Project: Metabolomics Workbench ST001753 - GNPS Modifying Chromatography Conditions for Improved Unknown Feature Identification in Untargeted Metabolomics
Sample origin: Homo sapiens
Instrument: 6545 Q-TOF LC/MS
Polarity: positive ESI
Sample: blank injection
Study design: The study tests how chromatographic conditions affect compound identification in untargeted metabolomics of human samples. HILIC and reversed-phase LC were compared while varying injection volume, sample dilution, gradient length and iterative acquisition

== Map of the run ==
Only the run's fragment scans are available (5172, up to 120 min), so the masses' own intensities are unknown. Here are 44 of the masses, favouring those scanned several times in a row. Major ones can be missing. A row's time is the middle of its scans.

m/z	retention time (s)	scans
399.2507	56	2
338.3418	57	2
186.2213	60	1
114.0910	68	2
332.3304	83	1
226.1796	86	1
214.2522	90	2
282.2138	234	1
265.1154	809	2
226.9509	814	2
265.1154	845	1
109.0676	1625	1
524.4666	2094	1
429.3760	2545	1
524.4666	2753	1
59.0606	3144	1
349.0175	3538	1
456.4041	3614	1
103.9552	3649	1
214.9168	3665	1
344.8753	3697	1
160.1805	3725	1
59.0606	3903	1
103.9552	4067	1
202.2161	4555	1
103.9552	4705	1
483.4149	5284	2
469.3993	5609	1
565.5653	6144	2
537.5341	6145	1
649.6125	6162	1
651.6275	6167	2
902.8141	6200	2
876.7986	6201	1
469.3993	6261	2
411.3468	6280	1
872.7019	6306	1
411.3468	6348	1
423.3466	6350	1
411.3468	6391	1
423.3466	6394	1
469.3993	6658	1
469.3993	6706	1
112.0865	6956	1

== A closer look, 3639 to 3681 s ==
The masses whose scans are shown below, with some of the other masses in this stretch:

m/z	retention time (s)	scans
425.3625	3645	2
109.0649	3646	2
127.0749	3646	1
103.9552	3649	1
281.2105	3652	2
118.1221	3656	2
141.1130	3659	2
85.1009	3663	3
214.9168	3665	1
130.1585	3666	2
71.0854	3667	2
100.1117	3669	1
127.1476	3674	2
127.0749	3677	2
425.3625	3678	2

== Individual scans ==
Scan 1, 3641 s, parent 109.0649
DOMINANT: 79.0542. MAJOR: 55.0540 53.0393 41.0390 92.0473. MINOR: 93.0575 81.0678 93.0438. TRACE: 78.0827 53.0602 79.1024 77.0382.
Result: Likely formula C7H8O ([M+H]+, ion C7H9O+).
Fragment ions: 41.0390 C3H5+; 53.0393 C4H5+; 55.0540 C4H7+; 79.0542 C6H7+

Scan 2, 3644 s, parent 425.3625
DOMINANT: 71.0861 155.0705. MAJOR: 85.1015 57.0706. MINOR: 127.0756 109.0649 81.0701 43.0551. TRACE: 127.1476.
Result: [M+H]+ of DINCH (C26H48O4); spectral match. CC(C)CCCCCCOC(=O)C1CCCCC1C(=O)OCCCCCCC(C)C.
Fragment ions: 57.0706 C4H9+ (piece *CC(C)C); 71.0861 C5H11+ (piece *CCC(C)C); 81.0701 C6H9+; 85.1015 C6H13+ (piece *CCCC(C)C); 109.0649 C7H9O+; 127.0756 C7H11O2+; 127.1476 C9H19+ (piece *CCCCCCC(C)C); 155.0705 C8H11O3+

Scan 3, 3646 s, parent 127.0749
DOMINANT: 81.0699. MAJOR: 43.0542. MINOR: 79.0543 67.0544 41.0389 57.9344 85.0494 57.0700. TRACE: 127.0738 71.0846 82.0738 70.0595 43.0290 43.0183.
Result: Likely formula C7H10O2 ([M+H]+, ion C7H11O2+).
Fragment ions: 41.0389 C3H5+; 43.0542 C3H7+; 57.0700 C4H9+; 67.0544 C5H7+; 71.0846 C5H11+; 79.0543 C6H7+; 81.0699 C6H9+

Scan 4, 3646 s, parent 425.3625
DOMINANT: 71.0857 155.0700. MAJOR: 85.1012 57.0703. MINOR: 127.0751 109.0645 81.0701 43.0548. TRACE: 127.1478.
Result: DINCH, C26H48O4, [M+H]+, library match (level 2). SMILES CC(C)CCCCCCOC(=O)C1CCCCC1C(=O)OCCCCCCC(C)C.
Fragment ions: 57.0703 C4H9+ (piece *CC(C)C); 71.0857 C5H11+ (piece *CCC(C)C); 81.0701 C6H9+; 85.1012 C6H13+ (piece *CCCC(C)C); 109.0645 C7H9O+; 127.0751 C7H11O2+; 127.1478 C9H19+ (piece *CCCCCCC(C)C); 155.0700 C8H11O3+

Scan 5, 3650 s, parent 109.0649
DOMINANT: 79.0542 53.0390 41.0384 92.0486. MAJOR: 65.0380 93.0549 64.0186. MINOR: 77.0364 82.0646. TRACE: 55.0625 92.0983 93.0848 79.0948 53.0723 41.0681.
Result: Ion formula C7H9O+; adduct and structure open. This ion alone may not settle the call.
Fragment ions: 41.0384 C3H5+; 53.0390 C4H5+; 65.0380 C5H5+; 79.0542 C6H7+

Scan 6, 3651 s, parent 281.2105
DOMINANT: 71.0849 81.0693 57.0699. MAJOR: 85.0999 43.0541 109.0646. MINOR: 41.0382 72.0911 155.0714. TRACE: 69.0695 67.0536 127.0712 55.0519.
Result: Ion formula C17H29O3+; adduct and structure open.
Fragment ions: 41.0382 C3H5+; 43.0541 C3H7+; 57.0699 C4H9+; 69.0695 C5H9+; 71.0849 C5H11+; 81.0693 C6H9+; 109.0646 C7H9O+; 155.0714 C8H11O3+

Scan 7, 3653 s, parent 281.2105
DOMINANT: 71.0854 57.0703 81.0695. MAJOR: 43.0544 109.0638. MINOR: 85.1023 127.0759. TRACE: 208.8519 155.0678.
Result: Ion formula C17H29O3+; adduct and structure open.
Fragment ions: 43.0544 C3H7+; 57.0703 C4H9+; 71.0854 C5H11+; 81.0695 C6H9+; 85.1023 C6H13+; 109.0638 C7H9O+; 127.0759 C7H11O2+

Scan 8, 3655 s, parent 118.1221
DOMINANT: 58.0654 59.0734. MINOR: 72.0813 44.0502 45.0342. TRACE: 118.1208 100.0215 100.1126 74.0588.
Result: Likely N,N-Diethylethanolamine, CCN(CC)CCO (C6H15NO, [M+H]+).
Fragment ions: 44.0502 C2H6N+; 45.0342 C2H5O+; 58.0654 C3H8N+; 72.0813 C4H10N+
Ranked candidates for C6H15NO [M+H]+: N,N-Diethylethanolamine, CCN(CC)CCO 80%; other 20%

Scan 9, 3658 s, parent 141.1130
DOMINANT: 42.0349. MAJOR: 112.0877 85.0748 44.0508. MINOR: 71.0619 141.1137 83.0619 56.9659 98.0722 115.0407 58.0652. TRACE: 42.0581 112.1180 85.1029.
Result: Ion formula probably C6H13N4+. This ion alone may not settle the call.
Fragment ions: 42.0349 C2H4N+; 58.0652 C3H8N+; 98.0722 C4H8N3+; 112.0877 C5H10N3+; 141.1137 precursor

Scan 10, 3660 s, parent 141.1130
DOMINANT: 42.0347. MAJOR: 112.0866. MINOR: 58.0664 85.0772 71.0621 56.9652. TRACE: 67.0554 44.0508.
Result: Level 2: Methenamine | C6H12N4 | [M+H]+ | C1N2CN3CN1CN(C2)C3.
Fragment ions: 42.0347 C2H4N+; 85.0772 C4H9N2+; 112.0866 C5H10N3+

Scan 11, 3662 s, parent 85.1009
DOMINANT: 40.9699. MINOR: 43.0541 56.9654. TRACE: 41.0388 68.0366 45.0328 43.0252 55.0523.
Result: Ion formula C6H13+; adduct and structure open. Some main peaks are unassigned, so the spectrum may be mixed.

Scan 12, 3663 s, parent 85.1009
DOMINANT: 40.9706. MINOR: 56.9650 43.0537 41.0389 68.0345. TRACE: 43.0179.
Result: Ion formula C6H13+; adduct and structure open. Some main peaks are unassigned, so the spectrum may be mixed.

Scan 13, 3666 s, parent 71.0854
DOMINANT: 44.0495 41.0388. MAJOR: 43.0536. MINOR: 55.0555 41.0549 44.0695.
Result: Ion formula probably C5H11+. Possibly formed in the source.

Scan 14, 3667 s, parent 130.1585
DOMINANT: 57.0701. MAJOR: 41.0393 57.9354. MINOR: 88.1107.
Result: Ion formula C8H20N+; adduct and structure open.
Fragment ions: 41.0393 C3H5+; 57.0701 C4H9+

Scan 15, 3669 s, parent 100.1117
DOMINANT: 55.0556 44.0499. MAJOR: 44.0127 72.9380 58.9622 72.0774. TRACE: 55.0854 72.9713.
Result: Ion formula probably C6H14N+. The call may need more than this one scan.

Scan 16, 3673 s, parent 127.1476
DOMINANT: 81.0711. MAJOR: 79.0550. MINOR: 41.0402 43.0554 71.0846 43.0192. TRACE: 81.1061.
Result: Ion formula probably C9H19+. The call may need more than this one scan. Some main peaks are unassigned, so the spectrum may be mixed.

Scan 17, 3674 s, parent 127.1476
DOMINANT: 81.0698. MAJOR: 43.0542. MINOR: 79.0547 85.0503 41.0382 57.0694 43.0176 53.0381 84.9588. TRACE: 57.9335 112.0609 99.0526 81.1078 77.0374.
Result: Ion formula C9H19+; adduct and structure open. Some main peaks are unassigned, so the spectrum may be mixed.

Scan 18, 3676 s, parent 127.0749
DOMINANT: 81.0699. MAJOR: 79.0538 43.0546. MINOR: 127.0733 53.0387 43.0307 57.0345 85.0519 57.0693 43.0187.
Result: Ion formula C7H11O2+; adduct and structure open.
Fragment ions: 43.0187 C2H3O+; 43.0546 C3H7+; 53.0387 C4H5+; 57.0345 C3H5O+; 57.0693 C4H9+; 79.0538 C6H7+; 81.0699 C6H9+

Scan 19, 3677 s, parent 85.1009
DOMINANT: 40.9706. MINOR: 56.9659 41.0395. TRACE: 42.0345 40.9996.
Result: Ion formula C6H13+; adduct and structure open. Some main peaks are unassigned, so the spectrum may be mixed.

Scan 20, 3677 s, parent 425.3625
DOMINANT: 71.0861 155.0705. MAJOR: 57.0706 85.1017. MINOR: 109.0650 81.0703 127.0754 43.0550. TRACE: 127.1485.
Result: [M+H]+ of DINCH (C26H48O4); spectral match. CC(C)CCCCCCOC(=O)C1CCCCC1C(=O)OCCCCCCC(C)C.
Fragment ions: 57.0706 C4H9+ (piece *CC(C)C); 71.0861 C5H11+ (piece *CCC(C)C); 81.0703 C6H9+; 85.1017 C6H13+ (piece *CCCC(C)C); 109.0650 C7H9O+; 127.0754 C7H11O2+; 127.1485 C9H19+ (piece *CCCCCCC(C)C); 155.0705 C8H11O3+

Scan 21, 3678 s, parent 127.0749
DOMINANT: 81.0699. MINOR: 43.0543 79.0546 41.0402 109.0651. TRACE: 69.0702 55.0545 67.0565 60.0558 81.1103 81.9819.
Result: Ion formula C7H11O2+; adduct and structure open.
Fragment ions: 43.0543 C3H7+; 55.0545 C4H7+; 69.0702 C5H9+; 79.0546 C6H7+; 81.0699 C6H9+; 109.0651 C7H9O+

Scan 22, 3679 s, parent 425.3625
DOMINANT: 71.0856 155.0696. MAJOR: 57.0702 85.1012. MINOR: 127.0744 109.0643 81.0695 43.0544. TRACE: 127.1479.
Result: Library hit: DINCH; C26H48O4; [M+H]+; CC(C)CCCCCCOC(=O)C1CCCCC1C(=O)OCCCCCCC(C)C.
Fragment ions: 57.0702 C4H9+ (piece *CC(C)C); 71.0856 C5H11+ (piece *CCC(C)C); 81.0695 C6H9+; 85.1012 C6H13+ (piece *CCCC(C)C); 109.0643 C7H9O+; 127.0744 C7H11O2+; 127.1479 C9H19+ (piece *CCCCCCC(C)C); 155.0696 C8H11O3+

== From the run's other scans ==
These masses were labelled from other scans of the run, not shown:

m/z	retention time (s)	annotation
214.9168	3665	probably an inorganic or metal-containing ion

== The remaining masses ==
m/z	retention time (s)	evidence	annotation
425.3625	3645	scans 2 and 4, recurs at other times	putatively DINCH, C26H48O4 [M+H]+, usually a lab contaminant (perhaps background, or a peak's tail)
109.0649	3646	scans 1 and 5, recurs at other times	probably C7H8O [M+H]+ (perhaps background, or a peak's tail)
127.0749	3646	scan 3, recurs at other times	probably C7H10O2 [M+H]+ (perhaps background, or a peak's tail)
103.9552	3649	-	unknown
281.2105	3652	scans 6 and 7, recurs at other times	C17H29O3+ (perhaps background, or a peak's tail)
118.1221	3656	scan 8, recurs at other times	likely N,N-Diethylethanolamine, C6H15NO [M+H]+, usually a lab contaminant (perhaps background, or a peak's tail)
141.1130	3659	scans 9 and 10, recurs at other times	putatively Methenamine, C6H12N4 [M+H]+, usually a lab contaminant (perhaps background, or a peak's tail)
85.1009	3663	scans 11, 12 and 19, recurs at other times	probably C6H13+ (the spectrum may be mixed) (perhaps background, or a peak's tail)
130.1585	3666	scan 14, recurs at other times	C8H20N+ (perhaps background, or a peak's tail)
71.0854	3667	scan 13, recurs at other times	tentatively C5H11+ (perhaps background, or a peak's tail)
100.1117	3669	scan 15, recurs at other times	tentatively C6H14N+ (perhaps background, or a peak's tail)
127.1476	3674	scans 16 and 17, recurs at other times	tentatively C9H19+ (the spectrum may be mixed) (perhaps background, or a peak's tail)
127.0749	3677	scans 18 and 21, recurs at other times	C7H11O2+ (perhaps background, or a peak's tail)
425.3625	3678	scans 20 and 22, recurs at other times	putatively DINCH, C26H48O4 [M+H]+, usually a lab contaminant (perhaps background, or a peak's tail)